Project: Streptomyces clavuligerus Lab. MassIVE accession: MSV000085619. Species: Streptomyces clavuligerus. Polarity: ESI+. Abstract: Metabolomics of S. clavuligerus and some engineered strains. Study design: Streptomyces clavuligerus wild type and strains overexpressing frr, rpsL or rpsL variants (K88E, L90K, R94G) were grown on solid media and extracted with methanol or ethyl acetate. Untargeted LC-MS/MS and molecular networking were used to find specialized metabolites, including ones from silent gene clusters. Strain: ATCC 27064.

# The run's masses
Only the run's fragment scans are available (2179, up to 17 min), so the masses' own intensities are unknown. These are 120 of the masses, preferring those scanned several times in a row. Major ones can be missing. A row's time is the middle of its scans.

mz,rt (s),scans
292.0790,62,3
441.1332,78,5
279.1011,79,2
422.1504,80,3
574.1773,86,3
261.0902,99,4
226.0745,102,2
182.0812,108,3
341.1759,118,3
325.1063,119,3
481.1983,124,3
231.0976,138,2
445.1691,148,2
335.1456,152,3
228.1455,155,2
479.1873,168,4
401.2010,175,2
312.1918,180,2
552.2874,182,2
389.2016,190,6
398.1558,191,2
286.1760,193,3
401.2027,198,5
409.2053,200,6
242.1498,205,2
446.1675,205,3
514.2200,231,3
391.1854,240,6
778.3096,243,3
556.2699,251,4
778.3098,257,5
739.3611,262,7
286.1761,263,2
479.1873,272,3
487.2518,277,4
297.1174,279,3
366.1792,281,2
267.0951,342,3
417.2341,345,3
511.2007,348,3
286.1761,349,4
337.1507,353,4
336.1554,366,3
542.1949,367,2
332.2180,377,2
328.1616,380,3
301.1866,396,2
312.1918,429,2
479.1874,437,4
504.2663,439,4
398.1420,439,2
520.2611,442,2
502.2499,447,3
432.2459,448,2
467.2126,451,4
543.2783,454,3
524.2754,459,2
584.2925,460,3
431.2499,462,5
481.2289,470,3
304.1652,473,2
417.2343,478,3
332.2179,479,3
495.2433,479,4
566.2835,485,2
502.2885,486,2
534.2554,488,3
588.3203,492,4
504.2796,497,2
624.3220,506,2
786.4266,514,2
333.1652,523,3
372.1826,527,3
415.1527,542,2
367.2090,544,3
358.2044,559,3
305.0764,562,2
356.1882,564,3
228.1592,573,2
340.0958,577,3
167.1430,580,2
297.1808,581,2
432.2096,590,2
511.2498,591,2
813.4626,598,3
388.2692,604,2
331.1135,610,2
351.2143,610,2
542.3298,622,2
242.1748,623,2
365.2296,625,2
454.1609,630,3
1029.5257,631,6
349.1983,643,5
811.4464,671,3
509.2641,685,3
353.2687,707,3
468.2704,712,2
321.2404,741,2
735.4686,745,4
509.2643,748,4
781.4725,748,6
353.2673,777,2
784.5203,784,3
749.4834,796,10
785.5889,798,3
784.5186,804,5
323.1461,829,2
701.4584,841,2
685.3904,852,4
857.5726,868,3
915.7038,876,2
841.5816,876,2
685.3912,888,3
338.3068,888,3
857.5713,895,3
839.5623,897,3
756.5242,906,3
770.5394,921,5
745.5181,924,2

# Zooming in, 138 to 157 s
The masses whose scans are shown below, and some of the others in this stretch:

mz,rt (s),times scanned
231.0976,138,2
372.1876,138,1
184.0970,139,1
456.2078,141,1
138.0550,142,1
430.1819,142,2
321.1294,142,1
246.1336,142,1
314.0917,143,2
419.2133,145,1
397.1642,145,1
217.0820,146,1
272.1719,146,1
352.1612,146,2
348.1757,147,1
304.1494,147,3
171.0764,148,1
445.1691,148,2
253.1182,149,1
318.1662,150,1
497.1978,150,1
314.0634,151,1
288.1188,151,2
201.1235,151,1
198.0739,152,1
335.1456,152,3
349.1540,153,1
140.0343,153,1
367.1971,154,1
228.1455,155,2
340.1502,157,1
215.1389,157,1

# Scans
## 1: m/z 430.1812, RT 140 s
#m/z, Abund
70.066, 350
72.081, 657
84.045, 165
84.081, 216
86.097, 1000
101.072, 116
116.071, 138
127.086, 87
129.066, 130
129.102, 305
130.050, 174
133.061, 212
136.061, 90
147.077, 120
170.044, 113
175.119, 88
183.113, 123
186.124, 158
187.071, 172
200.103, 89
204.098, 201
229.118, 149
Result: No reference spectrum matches. No confident formula. Small ions: 147.077 C5H11N2O3+, 130.050 C5H8NO3+, 129.102 C6H13N2O+, 129.066 C5H9N2O2+, 127.086 C6H11N2O+, 116.071 C5H10NO2+, 101.072 C4H9N2O+, 86.097 C5H12N+, 84.081 C5H10N+, 84.045 C4H6NO+, 70.066 C4H8N+. Possible markers: 86.097 (leucine or isoleucine immonium), 84.081 (lysine or pipecolate immonium), 84.045 (glutamate or glutamine fragment).

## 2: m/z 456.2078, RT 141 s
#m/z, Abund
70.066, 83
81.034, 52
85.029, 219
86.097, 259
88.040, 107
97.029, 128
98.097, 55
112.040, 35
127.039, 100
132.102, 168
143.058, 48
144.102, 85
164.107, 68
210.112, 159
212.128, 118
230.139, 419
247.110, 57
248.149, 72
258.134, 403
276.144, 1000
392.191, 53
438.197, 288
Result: Composition C18H34NO12+; not identified further.
Annotated peaks:
438.197: C18H32NO11+ loss of H2O
392.191: C17H30NO9+ loss of CH2O2 + H2O
276.144: C12H22NO6+
258.134: C12H20NO5+
248.149: C11H22NO5+
230.139: C11H20NO4+
212.128: C11H18NO3+
210.112: C11H16NO3+
164.107: C10H14NO+
144.102: C7H14NO2+
132.102: C6H14NO2+
127.039: C6H7O3+
98.097: C6H12N+
97.029: C5H5O2+
88.040: C3H6NO2+
86.097: C5H12N+
85.029: C4H5O2+
81.034: C5H5O+
70.066: C4H8N+

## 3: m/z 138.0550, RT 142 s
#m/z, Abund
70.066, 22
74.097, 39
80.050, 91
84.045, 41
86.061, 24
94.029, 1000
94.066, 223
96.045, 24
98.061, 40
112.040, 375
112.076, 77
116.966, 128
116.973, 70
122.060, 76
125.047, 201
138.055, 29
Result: Composition C7H8NO2+; not identified further.
Annotated peaks:
138.055: C7H8NO2+ (precursor)
125.047: C6H7NO2+•
112.040: C5H6NO2+ loss of C2H2
94.066: C6H8N+ loss of CO2
94.029: C5H4NO+ loss of C2H4O
84.045: C4H6NO+ loss of C3H2O
80.050: C5H6N+ loss of C2H2O2

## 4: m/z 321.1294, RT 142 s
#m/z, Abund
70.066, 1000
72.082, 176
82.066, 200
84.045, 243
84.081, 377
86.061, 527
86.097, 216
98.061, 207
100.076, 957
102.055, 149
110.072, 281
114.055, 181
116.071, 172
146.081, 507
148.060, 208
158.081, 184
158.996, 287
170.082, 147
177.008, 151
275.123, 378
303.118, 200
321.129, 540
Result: Likely formula C12H20N2O8 ([M+H]+, ion C12H21N2O8+). Likely class: Carboxylic acids and derivatives.
Annotated peaks:
321.129: C12H21N2O8+ (precursor)
303.118: C12H19N2O7+ loss of H2O
275.123: C11H19N2O6+ loss of CH2O2
170.082: C8H12NO3+
158.081: C7H12NO3+
148.060: C5H10NO4+
146.081: C6H12NO3+
116.071: C5H10NO2+
114.055: C5H8NO2+
102.055: C4H8NO2+
100.076: C5H10NO+
98.061: C5H8NO+
86.097: C5H12N+
86.061: C4H8NO+
84.081: C5H10N+
84.045: C4H6NO+
82.066: C5H8N+
72.082: C4H10N+
70.066: C4H8N+

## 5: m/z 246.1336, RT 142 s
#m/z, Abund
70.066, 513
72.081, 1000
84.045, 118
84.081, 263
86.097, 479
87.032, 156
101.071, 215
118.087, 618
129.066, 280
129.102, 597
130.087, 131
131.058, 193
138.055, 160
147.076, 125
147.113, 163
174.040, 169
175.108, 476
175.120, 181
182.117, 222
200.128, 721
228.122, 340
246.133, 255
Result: Likely formula C11H19NO5 ([M+H]+, ion C11H20NO5+).
Annotated peaks:
246.133: C11H20NO5+ (precursor)
200.128: C10H18NO3+ loss of CH2O2
182.117: C10H16NO2+ loss of CH2O2 + H2O
174.040: C6H8NO5+ loss of C5H12
130.087: C6H12NO2+
118.087: C5H12NO2+
86.097: C5H12N+
84.081: C5H10N+
84.045: C4H6NO+
72.081: C4H10N+
70.066: C4H8N+

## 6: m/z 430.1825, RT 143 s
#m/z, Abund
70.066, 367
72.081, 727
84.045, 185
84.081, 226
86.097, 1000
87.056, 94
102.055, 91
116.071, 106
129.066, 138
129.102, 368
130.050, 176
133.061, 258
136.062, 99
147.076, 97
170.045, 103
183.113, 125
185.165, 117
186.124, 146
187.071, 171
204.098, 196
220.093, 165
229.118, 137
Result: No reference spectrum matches. No confident formula. Small ions: 170.045 C7H8NO4+, 147.076 C5H11N2O3+, 136.062 C5H6N5+, 130.050 C5H8NO3+, 129.102 C6H13N2O+, 129.066 C5H9N2O2+, 116.071 C5H10NO2+, 102.055 C4H8NO2+, 87.056 C3H7N2O+, 86.097 C5H12N+, 84.081 C5H10N+, 84.045 C4H6NO+, 70.066 C4H8N+. Possible markers: 86.097 (leucine or isoleucine immonium), 84.081 (lysine or pipecolate immonium), 84.045 (glutamate or glutamine fragment).

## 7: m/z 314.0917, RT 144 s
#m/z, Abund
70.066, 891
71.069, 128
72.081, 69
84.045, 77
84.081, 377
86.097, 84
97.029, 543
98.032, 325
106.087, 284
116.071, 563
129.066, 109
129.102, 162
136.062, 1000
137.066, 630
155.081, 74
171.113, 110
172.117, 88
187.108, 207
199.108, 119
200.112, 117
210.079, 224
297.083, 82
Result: Tentatively 5'-Deoxy-5'-(methylsulfinyl)adenosine, C[S+]([O-])CC1OC(n2cnc3c(N)ncnc32)C(O)C1O or a related isomer (C11H15N5O4S, [M+H]+). A better scan would help confirm this.
Possible structures for C11H15N5O4S [M+H]+ (probability):
29% 5'-Deoxy-5'-(methylsulfinyl)adenosine, C[S+]([O-])CC1OC(n2cnc3c(N)ncnc32)C(O)C1O
71% none of these
Annotated peaks:
199.108: C9H15N2O3+
187.108: C8H15N2O3+
171.113: C8H15N2O2+
155.081: C7H11N2O2+
136.062: C5H6N5+
129.102: C6H13N2O+
129.066: C5H9N2O2+
116.071: C5H10NO2+
106.087: C4H12NO2+
97.029: C5H5O2+
86.097: C5H12N+
84.081: C5H10N+
84.045: C4H6NO+
72.081: C4H10N+
70.066: C4H8N+

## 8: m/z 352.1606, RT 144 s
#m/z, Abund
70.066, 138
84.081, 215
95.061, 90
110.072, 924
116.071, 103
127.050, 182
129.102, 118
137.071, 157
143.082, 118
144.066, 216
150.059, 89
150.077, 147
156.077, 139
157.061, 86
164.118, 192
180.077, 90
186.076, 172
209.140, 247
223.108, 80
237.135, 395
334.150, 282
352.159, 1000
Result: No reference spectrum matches. No confident formula. Small ions: 164.118 C9H14N3+, 157.061 C6H9N2O3+, 156.077 C6H10N3O2+, 150.077 C6H8N5+, 144.066 C6H10NO3+, 143.082 C6H11N2O2+, 137.071 C7H9N2O+, 129.102 C6H13N2O+, 127.050 C5H7N2O2+, 116.071 C5H10NO2+, 110.072 C5H8N3+, 95.061 C5H7N2+, 84.081 C5H10N+. Possible markers: 110.072 (histidine immonium), 84.081 (lysine or pipecolate immonium).

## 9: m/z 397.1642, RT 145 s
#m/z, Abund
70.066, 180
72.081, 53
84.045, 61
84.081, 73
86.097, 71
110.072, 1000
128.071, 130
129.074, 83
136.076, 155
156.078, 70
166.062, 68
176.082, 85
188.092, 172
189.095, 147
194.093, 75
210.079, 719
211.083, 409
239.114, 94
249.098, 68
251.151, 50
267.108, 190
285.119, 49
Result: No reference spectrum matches. No confident formula. Small ions: 156.078 C6H10N3O2+, 136.076 C8H10NO+, 128.071 C6H10NO2+, 110.072 C5H8N3+, 86.097 C5H12N+, 84.081 C5H10N+, 84.045 C4H6NO+, 72.081 C4H10N+. Possible markers: 136.076 (tyrosine immonium), 110.072 (histidine immonium).

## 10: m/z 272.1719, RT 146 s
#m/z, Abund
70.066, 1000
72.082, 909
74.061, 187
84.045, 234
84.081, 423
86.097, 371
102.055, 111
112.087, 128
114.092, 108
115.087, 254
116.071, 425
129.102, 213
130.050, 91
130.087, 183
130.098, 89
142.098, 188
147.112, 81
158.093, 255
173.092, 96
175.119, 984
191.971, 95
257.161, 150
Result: Likely formula C11H21N5O3 ([M+H]+, ion C11H22N5O3+). Likely class: Carboxylic acids and derivatives.
Annotated peaks:
175.119: C6H15N4O2+ loss of C5H7NO
173.092: C7H13N2O3+ loss of C4H9N3
158.093: C6H12N3O2+
147.112: C6H15N2O2+
142.098: C6H12N3O+
130.098: C5H12N3O+
130.087: C6H12NO2+
130.050: C5H8NO3+
129.102: C6H13N2O+
116.071: C5H10NO2+
115.087: C5H11N2O+
114.092: C6H12NO+
112.087: C5H10N3+
102.055: C4H8NO2+
86.097: C5H12N+
84.081: C5H10N+
84.045: C4H6NO+
74.061: C3H8NO+
72.082: C4H10N+
70.066: C4H8N+

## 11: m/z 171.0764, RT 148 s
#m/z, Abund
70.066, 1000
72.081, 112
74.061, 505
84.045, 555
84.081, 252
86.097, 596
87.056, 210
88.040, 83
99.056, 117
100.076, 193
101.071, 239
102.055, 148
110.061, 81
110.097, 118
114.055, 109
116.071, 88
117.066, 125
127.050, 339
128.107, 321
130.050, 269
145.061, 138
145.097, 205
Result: Composition C7H11N2O3+; not identified further.
Annotated peaks:
145.061: C5H9N2O3+ loss of C2H2
130.050: C5H8NO3+ loss of C2H3N
127.050: C5H7N2O2+ loss of C2H4O
117.066: C4H9N2O2+ loss of C3H2O
116.071: C5H10NO2+ loss of C2HNO
114.055: C5H8NO2+ loss of C2H3NO
110.061: C6H8NO+ loss of CH3NO2
102.055: C4H8NO2+ loss of C3H3NO
101.071: C4H9N2O+ loss of C3H2O2
100.076: C5H10NO+ loss of C2HNO2
99.056: C4H7N2O+ loss of C3H4O2
88.040: C3H6NO2+ loss of C4H5NO
87.056: C3H7N2O+ loss of C4H4O2
84.081: C5H10N+ loss of C2HNO3
84.045: C4H6NO+ loss of C3H5NO2
74.061: C3H8NO+ loss of C4H3NO2
72.081: C4H10N+ loss of C3HNO3
70.066: C4H8N+

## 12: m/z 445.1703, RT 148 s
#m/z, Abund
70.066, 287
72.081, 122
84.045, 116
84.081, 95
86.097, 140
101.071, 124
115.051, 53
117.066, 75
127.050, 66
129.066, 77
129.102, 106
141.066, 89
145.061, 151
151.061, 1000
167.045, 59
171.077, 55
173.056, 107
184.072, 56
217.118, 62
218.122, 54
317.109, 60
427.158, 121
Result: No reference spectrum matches. No confident formula. Small ions: 173.056 C6H9N2O4+, 171.077 C7H11N2O3+, 151.061 C6H7N4O+, 145.061 C5H9N2O3+, 141.066 C6H9N2O2+, 129.102 C6H13N2O+, 129.066 C5H9N2O2+, 127.050 C5H7N2O2+, 117.066 C4H9N2O2+, 115.051 C4H7N2O2+, 101.071 C4H9N2O+, 86.097 C5H12N+, 84.081 C5H10N+, 84.045 C4H6NO+.

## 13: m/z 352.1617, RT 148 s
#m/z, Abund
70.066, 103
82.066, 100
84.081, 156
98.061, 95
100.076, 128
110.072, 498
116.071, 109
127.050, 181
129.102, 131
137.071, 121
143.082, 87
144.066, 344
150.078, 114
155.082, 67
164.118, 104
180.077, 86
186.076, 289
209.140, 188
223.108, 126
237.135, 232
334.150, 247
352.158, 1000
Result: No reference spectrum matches. Tentative formulas, best first: C15H22N5O5+ 0.87. The first would be C15H21N5O5 as [M+H]+. Under C15H22N5O5+: peaks explained: 237.135 C11H17N4O2+, 223.108 C11H15N2O3+, 186.076 C8H12NO4+, 180.077 C8H10N3O2+, 164.118 C9H14N3+, 155.082 C7H11N2O2+, 150.078 C6H8N5+, 144.066 C6H10NO3+, 143.082 C6H11N2O2+, 137.071 C7H9N2O+, 129.102 C6H13N2O+, 127.050 C5H7N2O2+, 116.071 C5H10NO2+, 110.072 C5H8N3+, 100.076 C5H10NO+, 98.061 C5H8NO+, 84.081 C5H10N+, 82.066 C5H8N+, 70.066 C4H8N+.

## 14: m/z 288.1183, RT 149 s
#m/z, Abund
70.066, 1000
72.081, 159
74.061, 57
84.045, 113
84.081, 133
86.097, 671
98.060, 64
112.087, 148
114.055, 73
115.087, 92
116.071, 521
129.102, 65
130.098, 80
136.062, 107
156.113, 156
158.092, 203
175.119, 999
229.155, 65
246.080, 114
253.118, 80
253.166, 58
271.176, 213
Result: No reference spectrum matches. No confident formula. Precursor loses C6H8O6 to 112.087. Small ions: 158.092 C6H12N3O2+, 156.113 C7H14N3O+, 136.062 C5H6N5+, 130.098 C5H12N3O+, 129.102 C6H13N2O+, 116.071 C5H10NO2+, 115.087 C5H11N2O+, 114.055 C5H8NO2+, 112.087 C5H10N3+, 98.060 C5H8NO+, 86.097 C5H12N+, 84.081 C5H10N+, 84.045 C4H6NO+, 74.061 C3H8NO+. Possible markers: 86.097 (leucine or isoleucine immonium).

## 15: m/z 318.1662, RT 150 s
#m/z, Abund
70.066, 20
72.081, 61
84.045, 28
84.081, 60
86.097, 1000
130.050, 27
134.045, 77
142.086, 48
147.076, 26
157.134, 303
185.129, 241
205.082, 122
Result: Likely formula C13H23N3O6 ([M+H]+, ion C13H24N3O6+).
Annotated peaks:
205.082: C7H13N2O5+
185.129: C9H17N2O2+
157.134: C8H17N2O+
142.086: C7H12NO2+
134.045: C4H8NO4+
86.097: C5H12N+
84.081: C5H10N+
72.081: C4H10N+

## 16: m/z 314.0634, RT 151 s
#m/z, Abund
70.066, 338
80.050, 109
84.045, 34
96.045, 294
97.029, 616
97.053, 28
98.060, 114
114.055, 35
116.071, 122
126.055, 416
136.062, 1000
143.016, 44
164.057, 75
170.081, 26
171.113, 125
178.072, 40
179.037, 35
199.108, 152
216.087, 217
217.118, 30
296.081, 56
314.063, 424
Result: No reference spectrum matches. No confident formula. Precursor loses H3PO4 to 216.087. Small ions: 164.057 C6H6N5O+, 136.062 C5H6N5+, 126.055 C6H8NO2+, 116.071 C5H10NO2+, 98.060 C5H8NO+, 97.029 C5H5O2+, 96.045 C5H6NO+, 80.050 C5H6N+, 70.066 C4H8N+. Possible markers: 136.062 (protonated adenine), 70.066 (proline immonium).

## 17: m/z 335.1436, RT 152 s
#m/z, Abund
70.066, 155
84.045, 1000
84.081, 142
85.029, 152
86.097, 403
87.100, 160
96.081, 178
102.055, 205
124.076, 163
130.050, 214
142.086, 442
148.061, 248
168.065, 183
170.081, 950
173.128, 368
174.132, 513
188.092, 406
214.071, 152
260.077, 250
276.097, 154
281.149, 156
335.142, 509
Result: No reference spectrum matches. No confident formula. Small ions: 173.128 C8H17N2O2+, 170.081 C8H12NO3+, 148.061 C5H10NO4+, 142.086 C7H12NO2+, 130.050 C5H8NO3+, 124.076 C7H10NO+, 102.055 C4H8NO2+, 96.081 C6H10N+, 86.097 C5H12N+, 85.029 C4H5O2+, 84.081 C5H10N+, 84.045 C4H6NO+, 70.066 C4H8N+. Possible markers: 86.097 (leucine or isoleucine immonium), 84.045 (glutamate or glutamine fragment), 70.066 (proline immonium).

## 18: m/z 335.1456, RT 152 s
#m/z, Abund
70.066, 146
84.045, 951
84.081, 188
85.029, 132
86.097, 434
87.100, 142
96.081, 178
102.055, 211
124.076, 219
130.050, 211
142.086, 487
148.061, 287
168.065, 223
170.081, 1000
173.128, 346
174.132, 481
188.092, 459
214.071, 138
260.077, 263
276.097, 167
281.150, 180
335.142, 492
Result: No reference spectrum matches. Tentative formulas, best first: C14H27N2O3S2+ 0.50; C13H23N2O8+ 0.45. Small ions: 173.128 C8H17N2O2+, 170.081 C8H12NO3+, 168.065 C8H10NO3+, 148.061 C5H10NO4+, 142.086 C7H12NO2+, 130.050 C5H8NO3+, 124.076 C7H10NO+, 102.055 C4H8NO2+, 96.081 C6H10N+, 86.097 C5H12N+, 85.029 C4H5O2+, 84.081 C5H10N+, 84.045 C4H6NO+, 70.066 C4H8N+. Possible markers: 86.097 (leucine or isoleucine immonium), 84.081 (lysine or pipecolate immonium), 84.045 (glutamate or glutamine fragment).

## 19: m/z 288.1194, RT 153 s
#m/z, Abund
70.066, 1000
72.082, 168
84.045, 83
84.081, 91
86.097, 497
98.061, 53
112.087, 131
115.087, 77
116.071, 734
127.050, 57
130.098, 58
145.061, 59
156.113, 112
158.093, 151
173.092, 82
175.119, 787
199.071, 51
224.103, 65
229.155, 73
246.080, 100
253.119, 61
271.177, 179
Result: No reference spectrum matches. No confident formula. Precursor loses C6H8O6 to 112.087. Small ions: 173.092 C7H13N2O3+, 158.093 C6H12N3O2+, 156.113 C7H14N3O+, 145.061 C5H9N2O3+, 130.098 C5H12N3O+, 127.050 C5H7N2O2+, 116.071 C5H10NO2+, 115.087 C5H11N2O+, 112.087 C5H10N3+, 98.061 C5H8NO+, 86.097 C5H12N+, 84.081 C5H10N+, 84.045 C4H6NO+. Possible markers: 86.097 (leucine or isoleucine immonium).

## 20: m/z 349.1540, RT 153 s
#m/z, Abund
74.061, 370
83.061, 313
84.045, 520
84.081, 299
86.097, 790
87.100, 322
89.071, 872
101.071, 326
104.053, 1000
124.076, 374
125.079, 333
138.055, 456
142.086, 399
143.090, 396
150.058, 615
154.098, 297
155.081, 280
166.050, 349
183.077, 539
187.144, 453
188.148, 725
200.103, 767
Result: Tentatively Gln-Ala-Met, CSCCC(NC(=O)C(C)NC(=O)C(N)CCC(N)=O)C(=O)O or a related isomer (C13H24N4O5S, [M+H]+).
Possible structures for C13H24N4O5S [M+H]+ (probability):
39% Gln-Ala-Met, CSCCC(NC(=O)C(C)NC(=O)C(N)CCC(N)=O)C(=O)O
9% Ala-Gln-Met, CSCCC(NC(=O)C(CCC(N)=O)NC(=O)C(C)N)C(=O)O
52% none of these
Annotated peaks:
200.103: C8H14N3O3+
188.148: C10H22NS+
187.144: C9H19N2O2+
183.077: C8H11N2O3+
166.050: C8H8NO3+
155.081: C7H11N2O2+
154.098: C7H12N3O+
150.058: C5H12NO2S+
143.090: C8H15S+
142.086: C7H12NO2+
138.055: C7H8NO2+
124.076: C7H10NO+
104.053: C4H10NS+
101.071: C4H9N2O+
89.071: C3H9N2O+
86.097: C5H12N+
84.081: C5H10N+
84.045: C4H6NO+
83.061: C4H7N2+
74.061: C3H8NO+

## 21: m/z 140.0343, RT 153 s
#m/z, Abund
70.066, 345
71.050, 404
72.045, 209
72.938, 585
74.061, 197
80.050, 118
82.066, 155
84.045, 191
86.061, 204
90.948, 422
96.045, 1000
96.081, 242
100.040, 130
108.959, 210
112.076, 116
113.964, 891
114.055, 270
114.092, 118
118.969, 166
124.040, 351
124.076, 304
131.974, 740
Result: Best ion formula, uncertain: C6H6NO3+. This spectrum alone may not be enough to confirm it. Some main peaks are unassigned, so the spectrum may be mixed.

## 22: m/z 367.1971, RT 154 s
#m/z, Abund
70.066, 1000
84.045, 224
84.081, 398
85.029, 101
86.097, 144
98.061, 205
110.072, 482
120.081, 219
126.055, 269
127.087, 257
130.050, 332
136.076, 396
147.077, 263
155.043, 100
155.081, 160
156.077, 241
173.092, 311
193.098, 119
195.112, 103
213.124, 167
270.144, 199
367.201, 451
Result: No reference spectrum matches. No confident formula. Small ions: 173.092 C7H13N2O3+, 156.077 C6H10N3O2+, 155.081 C7H11N2O2+, 147.077 C5H11N2O3+, 136.076 C8H10NO+, 130.050 C5H8NO3+, 127.087 C6H11N2O+, 126.055 C6H8NO2+, 120.081 C8H10N+, 110.072 C5H8N3+, 98.061 C5H8NO+, 86.097 C5H12N+, 84.081 C5H10N+, 84.045 C4H6NO+. Possible markers: 136.076 (tyrosine immonium), 120.081 (phenylalanine immonium), 110.072 (histidine immonium).

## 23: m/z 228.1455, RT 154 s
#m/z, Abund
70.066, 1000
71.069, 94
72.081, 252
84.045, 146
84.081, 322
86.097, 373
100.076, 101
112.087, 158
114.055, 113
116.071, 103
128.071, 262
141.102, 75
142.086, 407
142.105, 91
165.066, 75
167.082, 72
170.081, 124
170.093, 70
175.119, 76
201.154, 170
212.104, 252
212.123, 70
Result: Best ion formula, uncertain: C9H18N5O2+. This spectrum alone may not be enough to confirm it.
Annotated peaks:
175.119: C6H15N4O2+ loss of C3H3N
170.093: C7H12N3O2+ loss of C2H6N2
170.081: C6H10N4O2+•
167.082: C8H11N2O2+ loss of CH7N3
142.086: C7H12NO2+ loss of C2H6N4
141.102: C7H13N2O+ loss of C2H5N3O
128.071: C6H10NO2+
116.071: C5H10NO2+
114.055: C5H8NO2+
112.087: C5H10N3+
100.076: C5H10NO+
86.097: C5H12N+
84.081: C5H10N+
84.045: C4H6NO+
72.081: C4H10N+
70.066: C4H8N+

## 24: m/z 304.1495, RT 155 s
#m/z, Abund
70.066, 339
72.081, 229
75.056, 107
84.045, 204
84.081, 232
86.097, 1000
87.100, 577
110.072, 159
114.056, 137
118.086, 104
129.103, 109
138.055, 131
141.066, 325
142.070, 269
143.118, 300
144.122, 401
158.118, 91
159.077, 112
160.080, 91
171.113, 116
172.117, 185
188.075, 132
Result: Likely formula C12H21N3O6 ([M+H]+, ion C12H22N3O6+). A better scan would help confirm this.
Possible structures for C12H21N3O6 [M+H]+ (probability):
7% Val-Ala-Asp, CC(NC(=O)C(N)C(C)C)C(=O)NC(CC(=O)O)C(=O)O
3% Gly-Ile-Asp, CCC(C)C(NC(=O)CN)C(=O)NC(CC(=O)O)C(=O)O
90% none of these
Annotated peaks:
171.113: C8H15N2O2+
159.077: C6H11N2O3+
158.118: C8H16NO2+
143.118: C7H15N2O+
141.066: C6H9N2O2+
138.055: C7H8NO2+
129.103: C6H13N2O+
118.086: C5H12NO2+
114.056: C5H8NO2+
110.072: C5H8N3+
86.097: C5H12N+
84.081: C5H10N+
84.045: C4H6NO+
75.056: C2H7N2O+
72.081: C4H10N+
70.066: C4H8N+

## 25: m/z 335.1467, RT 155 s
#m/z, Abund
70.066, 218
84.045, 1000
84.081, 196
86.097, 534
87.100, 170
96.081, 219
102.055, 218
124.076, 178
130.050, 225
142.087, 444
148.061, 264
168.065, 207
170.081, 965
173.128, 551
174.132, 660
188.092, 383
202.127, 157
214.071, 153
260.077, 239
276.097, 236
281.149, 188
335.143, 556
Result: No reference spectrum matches. No confident formula. Small ions: 173.128 C8H17N2O2+, 170.081 C8H12NO3+, 148.061 C5H10NO4+, 142.087 C7H12NO2+, 130.050 C5H8NO3+, 124.076 C7H10NO+, 102.055 C4H8NO2+, 96.081 C6H10N+, 86.097 C5H12N+, 84.081 C5H10N+, 84.045 C4H6NO+. Possible markers: 86.097 (leucine or isoleucine immonium), 84.081 (lysine or pipecolate immonium), 84.045 (glutamate or glutamine fragment).

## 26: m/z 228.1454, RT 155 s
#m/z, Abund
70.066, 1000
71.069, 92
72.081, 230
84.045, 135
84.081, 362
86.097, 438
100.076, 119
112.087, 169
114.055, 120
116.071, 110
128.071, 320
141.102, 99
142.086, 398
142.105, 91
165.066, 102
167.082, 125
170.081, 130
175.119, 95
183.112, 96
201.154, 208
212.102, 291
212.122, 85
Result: Best ion formula, uncertain: C9H18N5O2+. This spectrum alone may not be enough to confirm it.
Annotated peaks:
175.119: C6H15N4O2+ loss of C3H3N
170.081: C6H10N4O2+•
167.082: C8H11N2O2+ loss of CH7N3
142.086: C7H12NO2+ loss of C2H6N4
141.102: C7H13N2O+ loss of C2H5N3O
128.071: C6H10NO2+
116.071: C5H10NO2+
114.055: C5H8NO2+
112.087: C5H10N3+
100.076: C5H10NO+
86.097: C5H12N+
84.081: C5H10N+
84.045: C4H6NO+
72.081: C4H10N+
70.066: C4H8N+

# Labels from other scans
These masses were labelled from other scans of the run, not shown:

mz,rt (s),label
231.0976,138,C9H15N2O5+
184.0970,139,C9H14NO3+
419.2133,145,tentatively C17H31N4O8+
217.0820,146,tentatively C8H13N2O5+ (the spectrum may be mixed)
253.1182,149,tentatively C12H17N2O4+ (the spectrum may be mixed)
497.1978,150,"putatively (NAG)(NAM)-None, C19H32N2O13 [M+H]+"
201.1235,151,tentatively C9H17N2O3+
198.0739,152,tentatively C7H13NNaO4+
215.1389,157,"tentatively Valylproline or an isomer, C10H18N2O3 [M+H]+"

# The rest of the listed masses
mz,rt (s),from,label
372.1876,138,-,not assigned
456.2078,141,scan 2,C18H34NO12+
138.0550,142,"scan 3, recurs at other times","C7H8NO2+ (perhaps background, or a peak's tail)"
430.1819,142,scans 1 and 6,not assigned
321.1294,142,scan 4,probably C12H20N2O8 [M+H]+
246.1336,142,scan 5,probably C11H19NO5 [M+H]+
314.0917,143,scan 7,"tentatively 5'-Deoxy-5'-(methylsulfinyl)adenosine or an isomer, C11H15N5O4S [M+H]+"
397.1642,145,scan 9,not assigned
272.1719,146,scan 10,probably C11H21N5O3 [M+H]+
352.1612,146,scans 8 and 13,not assigned
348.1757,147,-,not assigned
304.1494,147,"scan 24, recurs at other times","probably C12H21N3O6 [M+H]+ (perhaps background, or a peak's tail)"
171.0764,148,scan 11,C7H11N2O3+
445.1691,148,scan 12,not assigned
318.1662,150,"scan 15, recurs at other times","probably C13H23N3O6 [M+H]+ (perhaps background, or a peak's tail)"
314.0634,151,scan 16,not assigned
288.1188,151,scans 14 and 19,not assigned
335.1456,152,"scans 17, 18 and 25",not assigned
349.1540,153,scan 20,"tentatively Gln-Ala-Met or an isomer, C13H24N4O5S [M+H]+"
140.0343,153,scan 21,tentatively C6H6NO3+ (the spectrum may be mixed)
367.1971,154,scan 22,not assigned
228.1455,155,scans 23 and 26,tentatively C9H18N5O2+
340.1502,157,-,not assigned